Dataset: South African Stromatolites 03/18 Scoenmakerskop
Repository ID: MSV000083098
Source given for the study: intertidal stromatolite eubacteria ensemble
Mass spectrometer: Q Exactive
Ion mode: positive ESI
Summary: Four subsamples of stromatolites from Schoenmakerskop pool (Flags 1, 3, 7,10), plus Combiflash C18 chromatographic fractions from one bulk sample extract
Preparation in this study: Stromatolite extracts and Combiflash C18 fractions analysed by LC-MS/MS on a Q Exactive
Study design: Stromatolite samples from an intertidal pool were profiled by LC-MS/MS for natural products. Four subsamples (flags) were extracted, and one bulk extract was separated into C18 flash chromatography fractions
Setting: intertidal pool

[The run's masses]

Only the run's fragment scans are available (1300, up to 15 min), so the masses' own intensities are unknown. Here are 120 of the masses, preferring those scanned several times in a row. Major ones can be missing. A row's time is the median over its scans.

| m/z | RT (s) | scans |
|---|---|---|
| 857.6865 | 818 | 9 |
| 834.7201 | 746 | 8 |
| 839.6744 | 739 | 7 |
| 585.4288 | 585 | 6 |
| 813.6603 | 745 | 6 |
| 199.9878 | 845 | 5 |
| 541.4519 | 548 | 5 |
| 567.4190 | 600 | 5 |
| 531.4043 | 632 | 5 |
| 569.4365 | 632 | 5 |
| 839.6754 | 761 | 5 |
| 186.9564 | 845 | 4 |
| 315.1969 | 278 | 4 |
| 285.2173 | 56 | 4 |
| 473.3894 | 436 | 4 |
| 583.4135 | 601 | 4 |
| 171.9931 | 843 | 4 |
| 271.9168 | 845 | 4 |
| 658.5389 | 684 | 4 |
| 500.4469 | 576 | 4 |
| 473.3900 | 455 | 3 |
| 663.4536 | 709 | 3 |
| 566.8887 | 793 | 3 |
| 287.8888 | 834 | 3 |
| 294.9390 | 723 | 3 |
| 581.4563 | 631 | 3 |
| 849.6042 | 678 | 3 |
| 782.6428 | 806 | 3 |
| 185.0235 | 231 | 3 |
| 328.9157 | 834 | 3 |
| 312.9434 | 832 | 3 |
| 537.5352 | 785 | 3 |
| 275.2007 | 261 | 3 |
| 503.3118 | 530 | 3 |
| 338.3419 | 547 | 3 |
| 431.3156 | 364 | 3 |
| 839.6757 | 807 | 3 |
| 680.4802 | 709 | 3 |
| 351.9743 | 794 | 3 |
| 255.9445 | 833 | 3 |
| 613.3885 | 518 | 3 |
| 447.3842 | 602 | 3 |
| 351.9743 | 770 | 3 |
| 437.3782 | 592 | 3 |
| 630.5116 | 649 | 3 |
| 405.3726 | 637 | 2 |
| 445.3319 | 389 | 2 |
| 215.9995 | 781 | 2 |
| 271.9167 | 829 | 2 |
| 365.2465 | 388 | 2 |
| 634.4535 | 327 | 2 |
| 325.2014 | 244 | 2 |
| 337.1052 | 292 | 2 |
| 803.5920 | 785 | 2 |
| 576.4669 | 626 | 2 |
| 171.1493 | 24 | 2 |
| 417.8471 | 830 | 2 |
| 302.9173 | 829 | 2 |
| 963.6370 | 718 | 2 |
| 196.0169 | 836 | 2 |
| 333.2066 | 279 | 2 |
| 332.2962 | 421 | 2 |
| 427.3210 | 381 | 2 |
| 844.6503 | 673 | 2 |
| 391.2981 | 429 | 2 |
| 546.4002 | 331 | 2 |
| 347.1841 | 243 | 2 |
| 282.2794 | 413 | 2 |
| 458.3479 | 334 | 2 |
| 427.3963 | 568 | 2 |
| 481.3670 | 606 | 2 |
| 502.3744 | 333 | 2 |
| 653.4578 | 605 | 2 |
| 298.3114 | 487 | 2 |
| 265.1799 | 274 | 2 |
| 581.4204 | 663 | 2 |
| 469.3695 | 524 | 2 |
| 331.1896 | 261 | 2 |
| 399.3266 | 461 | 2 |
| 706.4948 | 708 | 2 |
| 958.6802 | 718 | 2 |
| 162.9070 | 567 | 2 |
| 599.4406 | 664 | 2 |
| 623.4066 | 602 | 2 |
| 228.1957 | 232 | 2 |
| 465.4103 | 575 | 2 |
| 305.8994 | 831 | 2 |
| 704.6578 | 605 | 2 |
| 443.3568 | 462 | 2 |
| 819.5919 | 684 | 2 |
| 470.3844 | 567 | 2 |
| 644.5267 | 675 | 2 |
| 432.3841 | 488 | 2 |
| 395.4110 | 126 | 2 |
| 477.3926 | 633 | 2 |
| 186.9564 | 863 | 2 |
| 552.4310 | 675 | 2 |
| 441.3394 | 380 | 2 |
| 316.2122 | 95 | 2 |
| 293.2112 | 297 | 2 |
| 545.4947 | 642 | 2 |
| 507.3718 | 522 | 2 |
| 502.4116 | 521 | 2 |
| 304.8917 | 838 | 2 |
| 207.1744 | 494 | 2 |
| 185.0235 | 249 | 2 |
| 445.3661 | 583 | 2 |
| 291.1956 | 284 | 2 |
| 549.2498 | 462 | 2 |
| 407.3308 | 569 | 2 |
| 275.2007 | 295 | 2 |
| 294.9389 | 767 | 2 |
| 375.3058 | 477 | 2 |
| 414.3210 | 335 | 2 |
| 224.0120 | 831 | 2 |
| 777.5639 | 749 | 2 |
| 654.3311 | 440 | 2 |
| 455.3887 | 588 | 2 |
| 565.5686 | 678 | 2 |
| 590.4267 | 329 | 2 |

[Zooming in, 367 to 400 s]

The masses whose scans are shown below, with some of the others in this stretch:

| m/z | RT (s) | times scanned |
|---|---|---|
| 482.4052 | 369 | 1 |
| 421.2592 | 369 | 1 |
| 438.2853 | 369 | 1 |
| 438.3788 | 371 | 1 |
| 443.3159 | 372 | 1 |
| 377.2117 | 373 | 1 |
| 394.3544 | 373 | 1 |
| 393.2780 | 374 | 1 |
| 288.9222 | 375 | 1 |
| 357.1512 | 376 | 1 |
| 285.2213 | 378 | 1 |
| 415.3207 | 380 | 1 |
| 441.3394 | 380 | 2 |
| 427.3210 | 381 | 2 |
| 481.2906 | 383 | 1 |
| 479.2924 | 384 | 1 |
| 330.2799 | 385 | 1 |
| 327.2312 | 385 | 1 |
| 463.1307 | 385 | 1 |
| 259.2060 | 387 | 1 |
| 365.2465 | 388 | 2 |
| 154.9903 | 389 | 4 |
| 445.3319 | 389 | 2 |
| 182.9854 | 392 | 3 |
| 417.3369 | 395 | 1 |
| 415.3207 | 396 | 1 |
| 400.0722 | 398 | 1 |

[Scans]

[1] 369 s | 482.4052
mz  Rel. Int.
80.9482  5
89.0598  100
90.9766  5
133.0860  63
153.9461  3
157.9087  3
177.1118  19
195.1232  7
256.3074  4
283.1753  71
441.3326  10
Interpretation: C25H56NO7+; most likely C25H52O7 as [M+NH4]+. No structure assigned. Confidence 0.92. Likely class: Organooxygen compounds.
Annotated peaks:
  283.1753: C12H27O7+
  195.1232: C8H19O5+
Structure candidates for C25H52O7 [M+NH4]+, most likely first:
  0.28 CCCCCCCCCCCCCOCCOCCOCCOCCOCCOCCO
  0.06 CCCCCCCCCCCC(C)OCCOCCOCCOCCOCCOCCO (in silico)
  0.66 other

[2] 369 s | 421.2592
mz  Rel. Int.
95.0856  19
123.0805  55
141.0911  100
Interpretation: The ion is C24H37O6+. Confidence 0.98.
Annotated peaks:
  141.0911: C8H13O2+
  123.0805: C8H11O+
  95.0856: C7H11+
Structure candidates, most likely first:
  0.06 (5,5-dimethyl-3-oxocyclohexen-1-yl) 2-methylpropanoate, CC(C)C(=O)OC1=CC(=O)CC(C)(C)C1 as [2M+H]+
  0.04 (3,3-dimethyl-6-oxocyclohexen-1-yl) butanoate, CCCC(=O)OC1=CC(C)(C)CCC1=O as [2M+H]+
  0.04 CC1CCCC=CC(=O)OC(C)CCCC=CC(=O)OC(C)CCCC=CC(=O)O1 as [M+H]+
  0.86 other

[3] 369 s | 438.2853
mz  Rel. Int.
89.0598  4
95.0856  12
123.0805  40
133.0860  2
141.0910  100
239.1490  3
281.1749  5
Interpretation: The ion is C24H40NO6+. Confidence 0.99.
Annotated peaks:
  281.1749: C16H25O4+
  141.0910: C8H13O2+
  123.0805: C8H11O+
  95.0856: C7H11+

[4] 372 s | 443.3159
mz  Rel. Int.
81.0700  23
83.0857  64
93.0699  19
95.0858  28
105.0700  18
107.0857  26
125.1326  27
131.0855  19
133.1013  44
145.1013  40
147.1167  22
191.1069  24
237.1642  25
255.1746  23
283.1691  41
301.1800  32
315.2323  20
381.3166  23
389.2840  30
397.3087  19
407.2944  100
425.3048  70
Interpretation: The ion is C28H43O4+. Confidence 1.00.
Annotated peaks:
  425.3048: C28H41O3+
  407.2944: C28H39O2+
  397.3087: C27H41O2+
  389.2840: C28H37O+
  381.3166: C27H41O+
  315.2323: C21H31O2+
  301.1800: C19H25O3+
  283.1691: C19H23O2+
  255.1746: C18H23O+
  237.1642: C18H21+
  191.1069: C12H15O2+
  147.1167: C11H15+
  145.1013: C11H13+
  133.1013: C10H13+
  131.0855: C10H11+
  125.1326: C9H17+
  107.0857: C8H11+
  105.0700: C8H9+
  95.0858: C7H11+
  93.0699: C7H9+
  83.0857: C6H11+
  81.0700: C6H9+

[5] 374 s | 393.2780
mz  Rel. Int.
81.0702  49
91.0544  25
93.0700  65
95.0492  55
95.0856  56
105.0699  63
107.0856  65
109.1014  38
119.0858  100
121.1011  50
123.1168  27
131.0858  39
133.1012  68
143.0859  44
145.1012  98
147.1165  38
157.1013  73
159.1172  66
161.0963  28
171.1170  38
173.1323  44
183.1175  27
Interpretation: C27H37O2+; most likely C27H36O2 as [M+H]+. No structure assigned. Confidence 0.75. Likely class: Prenol lipids.
Annotated peaks:
  183.1175: C14H15+
  173.1323: C13H17+
  171.1170: C13H15+
  161.0963: C11H13O+
  159.1172: C12H15+
  157.1013: C12H13+
  147.1165: C11H15+
  145.1012: C11H13+
  143.0859: C11H11+
  133.1012: C10H13+
  131.0858: C10H11+
  123.1168: C9H15+
  121.1011: C9H13+
  119.0858: C9H11+
  109.1014: C8H13+
  107.0856: C8H11+
  105.0699: C8H9+
  95.0856: C7H11+
  95.0492: C6H7O+
  93.0700: C7H9+
  91.0544: C7H7+
  81.0702: C6H9+
Structure candidates for C27H36O2 [M+H]+, most likely first:
  0.34 3-hydroxy-10'-apo-alpha-carotenal, CC(C=CC=O)=CC=CC=C(C)C=CC=C(C)C=CC1C(C)=CC(O)CC1(C)C
  0.66 other

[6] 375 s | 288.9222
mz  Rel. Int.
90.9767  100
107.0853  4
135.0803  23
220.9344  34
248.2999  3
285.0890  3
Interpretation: Likely inorganic or metal-containing ion. Confidence 0.80.

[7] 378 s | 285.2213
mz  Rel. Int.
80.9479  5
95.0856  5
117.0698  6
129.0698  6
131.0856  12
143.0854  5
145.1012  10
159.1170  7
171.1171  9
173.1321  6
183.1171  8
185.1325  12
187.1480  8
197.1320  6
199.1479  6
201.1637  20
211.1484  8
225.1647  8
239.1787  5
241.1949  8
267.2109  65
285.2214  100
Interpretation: The ion is C20H29O+. Confidence 1.00. Likely class: Fatty Acyls.
Annotated peaks:
  285.2214: C20H29O+ precursor
  267.2109: C20H27+
  241.1949: C18H25+
  239.1787: C18H23+
  225.1647: C17H21+
  211.1484: C16H19+
  201.1637: C15H21+
  199.1479: C15H19+
  197.1320: C15H17+
  187.1480: C14H19+
  185.1325: C14H17+
  183.1171: C14H15+
  173.1321: C13H17+
  171.1171: C13H15+
  159.1170: C12H15+
  145.1012: C11H13+
  143.0854: C11H11+
  131.0856: C10H11+
  129.0698: C10H9+
  117.0698: C9H9+
  95.0856: C7H11+

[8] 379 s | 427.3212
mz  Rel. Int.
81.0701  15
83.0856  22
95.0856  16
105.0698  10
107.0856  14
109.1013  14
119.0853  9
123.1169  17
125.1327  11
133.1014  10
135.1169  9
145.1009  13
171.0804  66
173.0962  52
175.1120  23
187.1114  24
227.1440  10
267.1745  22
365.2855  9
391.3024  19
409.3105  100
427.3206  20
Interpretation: The ion is C28H43O3+. Confidence 1.00.
Annotated peaks:
  427.3206: C28H43O3+ precursor
  409.3105: C28H41O2+
  365.2855: C26H37O+
  267.1745: C19H23O+
  227.1440: C16H19O+
  187.1114: C13H15O+
  175.1120: C12H15O+
  173.0962: C12H13O+
  171.0804: C12H11O+
  145.1009: C11H13+
  135.1169: C10H15+
  133.1014: C10H13+
  125.1327: C9H17+
  123.1169: C9H15+
  119.0853: C9H11+
  109.1013: C8H13+
  107.0856: C8H11+
  105.0698: C8H9+
  95.0856: C7H11+
  83.0856: C6H11+
  81.0701: C6H9+

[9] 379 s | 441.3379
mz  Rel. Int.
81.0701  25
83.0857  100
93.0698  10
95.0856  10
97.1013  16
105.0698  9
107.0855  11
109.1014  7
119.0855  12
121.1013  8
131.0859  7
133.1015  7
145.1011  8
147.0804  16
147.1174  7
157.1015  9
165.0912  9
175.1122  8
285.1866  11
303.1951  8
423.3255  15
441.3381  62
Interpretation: The ion is C29H45O3+. Confidence 1.00. Likely class: Steroids and steroid derivatives.
Annotated peaks:
  441.3381: C29H45O3+ precursor
  423.3255: C29H43O2+
  303.1951: C19H27O3+
  285.1866: C19H25O2+
  175.1122: C12H15O+
  165.0912: C10H13O2+
  157.1015: C12H13+
  147.1174: C11H15+
  147.0804: C10H11O+
  145.1011: C11H13+
  133.1015: C10H13+
  131.0859: C10H11+
  121.1013: C9H13+
  119.0855: C9H11+
  109.1014: C8H13+
  107.0855: C8H11+
  105.0698: C8H9+
  97.1013: C7H13+
  95.0856: C7H11+
  93.0698: C7H9+
  83.0857: C6H11+
  81.0701: C6H9+

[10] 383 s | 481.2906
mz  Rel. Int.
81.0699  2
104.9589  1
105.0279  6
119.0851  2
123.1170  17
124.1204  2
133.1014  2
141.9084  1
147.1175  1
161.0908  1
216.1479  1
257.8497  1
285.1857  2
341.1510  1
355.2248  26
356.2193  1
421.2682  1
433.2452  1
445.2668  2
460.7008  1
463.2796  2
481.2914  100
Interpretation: Ranked ion formulas (unconfirmed): C25H41N2O7+ 0.53. Assuming C25H41N2O7+: assigned ions: 463.2796 C25H39N2O6+, 421.2682 C23H37N2O5+, 355.2248 C18H31N2O5+, 285.1857 C19H25O2+, 147.1175 C11H15+, 133.1014 C10H13+, 123.1170 C9H15+, 119.0851 C9H11+, 81.0699 C6H9+.

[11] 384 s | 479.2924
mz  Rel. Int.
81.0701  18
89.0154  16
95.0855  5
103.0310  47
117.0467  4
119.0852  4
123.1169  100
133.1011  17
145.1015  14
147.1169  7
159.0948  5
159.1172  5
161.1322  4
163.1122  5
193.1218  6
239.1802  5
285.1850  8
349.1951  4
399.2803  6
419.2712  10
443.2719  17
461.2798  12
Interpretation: Ion formula probably C29H44KO3+. This ion alone may not settle the call. Confidence 0.84.
Annotated peaks:
  461.2798: C29H42KO2+
  443.2719: C29H40KO+
  419.2712: C27H40KO+
  285.1850: C19H25O2+
  239.1802: C18H23+
  193.1218: C12H17O2+
  163.1122: C11H15O+
  159.1172: C12H15+
  147.1169: C11H15+
  145.1015: C11H13+
  133.1011: C10H13+
  123.1169: C9H15+
  119.0852: C9H11+
  95.0855: C7H11+
  81.0701: C6H9+

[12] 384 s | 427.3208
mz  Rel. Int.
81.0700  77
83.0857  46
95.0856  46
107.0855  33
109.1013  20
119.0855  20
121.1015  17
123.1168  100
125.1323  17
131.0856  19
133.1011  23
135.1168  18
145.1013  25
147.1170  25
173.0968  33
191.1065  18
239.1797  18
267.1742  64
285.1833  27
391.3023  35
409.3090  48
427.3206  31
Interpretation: The ion is C28H43O3+. Confidence 1.00.
Annotated peaks:
  427.3206: C28H43O3+ precursor
  409.3090: C28H41O2+
  267.1742: C19H23O+
  239.1797: C18H23+
  191.1065: C12H15O2+
  173.0968: C12H13O+
  147.1170: C11H15+
  145.1013: C11H13+
  135.1168: C10H15+
  133.1011: C10H13+
  131.0856: C10H11+
  125.1323: C9H17+
  123.1168: C9H15+
  121.1015: C9H13+
  119.0855: C9H11+
  109.1013: C8H13+
  107.0855: C8H11+
  95.0856: C7H11+
  83.0857: C6H11+
  81.0700: C6H9+

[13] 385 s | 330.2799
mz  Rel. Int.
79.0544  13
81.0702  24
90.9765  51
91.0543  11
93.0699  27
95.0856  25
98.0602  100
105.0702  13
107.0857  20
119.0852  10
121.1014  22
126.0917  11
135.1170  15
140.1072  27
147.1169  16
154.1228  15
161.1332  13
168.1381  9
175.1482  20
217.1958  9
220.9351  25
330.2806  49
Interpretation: Ion formula probably C22H36NO+. Confidence 0.84.
Annotated peaks:
  330.2806: C22H36NO+ precursor
  217.1958: C16H25+
  175.1482: C13H19+
  168.1381: C10H18NO+
  161.1332: C12H17+
  154.1228: C9H16NO+
  147.1169: C11H15+
  140.1072: C8H14NO+
  135.1170: C10H15+
  126.0917: C7H12NO+
  121.1014: C9H13+
  119.0852: C9H11+
  107.0857: C8H11+
  105.0702: C8H9+
  98.0602: C5H8NO+
  95.0856: C7H11+
  93.0699: C7H9+
  91.0543: C7H7+
  81.0702: C6H9+
  79.0544: C6H7+

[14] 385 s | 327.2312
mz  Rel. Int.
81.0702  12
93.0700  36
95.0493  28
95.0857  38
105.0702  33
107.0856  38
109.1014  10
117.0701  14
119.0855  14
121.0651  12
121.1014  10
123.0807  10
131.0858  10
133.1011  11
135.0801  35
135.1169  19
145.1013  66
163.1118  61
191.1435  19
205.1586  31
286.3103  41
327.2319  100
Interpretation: C22H31O2+; most likely C22H30O2 as [M+H]+. No structure assigned. Confidence 0.74.
Annotated peaks:
  327.2319: C22H31O2+ precursor
  205.1586: C14H21O+
  191.1435: C13H19O+
  163.1118: C11H15O+
  145.1013: C11H13+
  135.1169: C10H15+
  135.0801: C9H11O+
  133.1011: C10H13+
  131.0858: C10H11+
  123.0807: C8H11O+
  121.1014: C9H13+
  121.0651: C8H9O+
  119.0855: C9H11+
  117.0701: C9H9+
  109.1014: C8H13+
  107.0856: C8H11+
  105.0702: C8H9+
  95.0857: C7H11+
  95.0493: C6H7O+
  93.0700: C7H9+
  81.0702: C6H9+

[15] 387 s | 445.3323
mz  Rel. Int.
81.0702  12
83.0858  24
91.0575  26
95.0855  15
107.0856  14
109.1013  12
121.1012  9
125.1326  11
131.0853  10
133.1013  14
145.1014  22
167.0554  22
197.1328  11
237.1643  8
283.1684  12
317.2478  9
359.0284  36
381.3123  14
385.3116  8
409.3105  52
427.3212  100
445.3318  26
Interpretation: The ion is C28H45O4+. Confidence 0.96.
Annotated peaks:
  445.3318: C28H45O4+ precursor
  427.3212: C28H43O3+
  409.3105: C28H41O2+
  385.3116: C26H41O2+
  317.2478: C21H33O2+
  237.1643: C18H21+
  197.1328: C15H17+
  145.1014: C11H13+
  133.1013: C10H13+
  131.0853: C10H11+
  125.1326: C9H17+
  121.1012: C9H13+
  109.1013: C8H13+
  107.0856: C8H11+
  95.0855: C7H11+
  83.0858: C6H11+
  81.0702: C6H9+
Structure candidates for C28H44O4 [M+H]+, most likely first:
  0.18 3beta,5alpha,9alpha-trihydroxyergosta-7,22-dien-6-one, CC(C)C(C)C=CC(C)C1CCC2C3=CC(=O)C4(O)CC(O)CCC4(C)C3(O)CCC21C
  0.05 CC(C)C(C)C=CC(C)C1CCC2C3=CC(=O)C4(O)C(O)C(O)CCC4(C)C3CCC21C
  0.05 CC(C)C(C)C=CC(C)C1CCC2C3(CCC12C)CC(=O)C1(O)CC(O)CCC1(C)C3=O
  0.04 CC(C)C(C)C=CC(C)C1CCC2C3=CC(=O)C4CCC(O)C(O)(O)C4(C)C3CCC21C
  0.04 ergosta-7,22-dien-3beta,9alpha,14beta-trihydroxyl-6-one, CC(C)C(C)C=CC(C)C1CCC2(O)C3=CC(=O)C4CC(O)CCC4(C)C3(O)CCC12C
  0.64 other

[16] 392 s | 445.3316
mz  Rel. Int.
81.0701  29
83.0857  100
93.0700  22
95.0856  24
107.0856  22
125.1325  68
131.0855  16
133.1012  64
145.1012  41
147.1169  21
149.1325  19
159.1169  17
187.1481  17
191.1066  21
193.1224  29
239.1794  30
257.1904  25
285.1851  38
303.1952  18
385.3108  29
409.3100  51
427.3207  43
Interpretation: The ion is C28H45O4+. Confidence 1.00.
Annotated peaks:
  427.3207: C28H43O3+
  409.3100: C28H41O2+
  385.3108: C26H41O2+
  303.1952: C19H27O3+
  285.1851: C19H25O2+
  257.1904: C18H25O+
  239.1794: C18H23+
  193.1224: C12H17O2+
  191.1066: C12H15O2+
  187.1481: C14H19+
  159.1169: C12H15+
  149.1325: C11H17+
  147.1169: C11H15+
  145.1012: C11H13+
  133.1012: C10H13+
  131.0855: C10H11+
  125.1325: C9H17+
  107.0856: C8H11+
  95.0856: C7H11+
  93.0700: C7H9+
  83.0857: C6H11+
  81.0701: C6H9+

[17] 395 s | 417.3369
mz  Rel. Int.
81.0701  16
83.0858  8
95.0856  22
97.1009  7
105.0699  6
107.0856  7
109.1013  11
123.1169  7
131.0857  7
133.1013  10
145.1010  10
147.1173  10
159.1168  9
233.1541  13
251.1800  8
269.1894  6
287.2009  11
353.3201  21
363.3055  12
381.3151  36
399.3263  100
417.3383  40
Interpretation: The ion is C27H45O3+. Confidence 0.99. Likely class: Steroids and steroid derivatives.
Annotated peaks:
  417.3383: C27H45O3+ precursor
  399.3263: C27H43O2+
  381.3151: C27H41O+
  363.3055: C27H39+
  353.3201: C26H41+
  287.2009: C19H27O2+
  233.1541: C15H21O2+
  159.1168: C12H15+
  147.1173: C11H15+
  145.1010: C11H13+
  133.1013: C10H13+
  131.0857: C10H11+
  123.1169: C9H15+
  109.1013: C8H13+
  107.0856: C8H11+
  105.0699: C8H9+
  97.1009: C7H13+
  95.0856: C7H11+
  83.0858: C6H11+
  81.0701: C6H9+
Structure candidates for C27H44O3 [M+H]+, most likely first:
  0.07 CC(C)CCCC(C)C1CCC2C3=CC(=O)C4CC(O)C(O)CC4(C)C3CCC21C
  0.07 CC(C)CCCC(C)C1CCC2C3C(=O)C(=O)C4CC(O)CCC4(C)C3CCC12C
  0.86 other

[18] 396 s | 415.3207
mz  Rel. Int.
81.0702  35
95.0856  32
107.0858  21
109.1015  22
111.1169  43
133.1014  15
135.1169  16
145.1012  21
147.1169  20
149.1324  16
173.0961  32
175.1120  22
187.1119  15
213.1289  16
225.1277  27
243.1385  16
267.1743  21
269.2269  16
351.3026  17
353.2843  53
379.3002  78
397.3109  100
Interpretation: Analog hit: 7-Oxocholesterol | CC(C)CCCC(C)C1CCC2C3C(=O)C=C4CC(O)CCC4(C)C3CCC12C | [M+H]+ | delta +13.9793 | +O -H2. So [M+H]+ of C27H42O3. The link is tentative.
Annotated peaks:
  397.3109: C27H41O2+
  379.3002: C27H39O+
  243.1385: C16H19O2+
  225.1277: C16H17O+
  187.1119: C13H15O+
  175.1120: C12H15O+
  173.0961: C12H13O+
  149.1324: C11H17+
  147.1169: C11H15+
  145.1012: C11H13+
  135.1169: C10H15+
  133.1014: C10H13+
  109.1015: C8H13+
  107.0858: C8H11+
  95.0856: C7H11+
  81.0702: C6H9+

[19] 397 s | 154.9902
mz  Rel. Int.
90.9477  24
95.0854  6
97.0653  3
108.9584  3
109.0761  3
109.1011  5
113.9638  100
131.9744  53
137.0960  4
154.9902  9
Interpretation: Reads as iron adduct ion (FeC4H7N2O+). Confidence 0.92.

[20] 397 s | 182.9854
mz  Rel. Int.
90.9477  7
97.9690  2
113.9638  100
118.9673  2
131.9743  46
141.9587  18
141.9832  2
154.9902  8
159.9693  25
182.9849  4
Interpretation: Likely inorganic or metal-containing ion. Confidence 0.80.

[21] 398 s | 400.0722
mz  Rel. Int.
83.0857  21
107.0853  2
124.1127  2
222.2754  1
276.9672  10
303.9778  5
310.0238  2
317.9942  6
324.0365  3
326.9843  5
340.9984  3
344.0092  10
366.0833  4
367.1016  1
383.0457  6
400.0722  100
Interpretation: Precursor loses NH3 to 383.0457, H2S to 366.0833, C4H8 to 344.0092, C3H9N to 340.9984. Fragments with one fitting formula: 124.1127 C8H14N+, 107.0853 C8H11+, 83.0857 C6H11+. Ranked ion formulas (unconfirmed): C20H15N3NaO3S+ 0.12.

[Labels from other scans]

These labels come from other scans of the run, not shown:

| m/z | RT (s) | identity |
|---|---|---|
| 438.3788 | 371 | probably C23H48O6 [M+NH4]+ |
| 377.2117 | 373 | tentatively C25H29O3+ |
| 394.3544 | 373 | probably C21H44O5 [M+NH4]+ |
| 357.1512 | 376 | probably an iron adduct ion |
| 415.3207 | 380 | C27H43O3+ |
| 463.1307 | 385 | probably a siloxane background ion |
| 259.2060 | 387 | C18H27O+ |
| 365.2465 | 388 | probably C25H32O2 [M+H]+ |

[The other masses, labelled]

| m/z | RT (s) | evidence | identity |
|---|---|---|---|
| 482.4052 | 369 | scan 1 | probably C25H52O7 [M+NH4]+ |
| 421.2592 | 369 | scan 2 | C24H37O6+ |
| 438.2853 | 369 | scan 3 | C24H40NO6+ |
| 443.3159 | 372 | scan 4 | C28H43O4+ |
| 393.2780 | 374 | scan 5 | probably C27H36O2 [M+H]+ |
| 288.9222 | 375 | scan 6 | probably an inorganic or metal-containing ion |
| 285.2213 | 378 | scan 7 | C20H29O+ |
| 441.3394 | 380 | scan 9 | C29H45O3+ |
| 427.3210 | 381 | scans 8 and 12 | C28H43O3+ |
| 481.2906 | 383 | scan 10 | unknown |
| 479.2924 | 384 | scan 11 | tentatively C29H44KO3+ |
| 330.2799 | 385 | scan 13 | tentatively C22H36NO+ |
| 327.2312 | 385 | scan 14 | probably C22H30O2 [M+H]+ |
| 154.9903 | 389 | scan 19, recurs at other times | probably an iron adduct ion (perhaps background, or a peak's tail) |
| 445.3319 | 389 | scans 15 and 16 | C28H45O4+ |
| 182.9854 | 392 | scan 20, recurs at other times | probably an inorganic or metal-containing ion (perhaps background, or a peak's tail) |
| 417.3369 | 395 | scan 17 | C27H45O3+ |
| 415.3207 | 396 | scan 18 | probably C27H42O3 [M+H]+ |
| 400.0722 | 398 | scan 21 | unknown |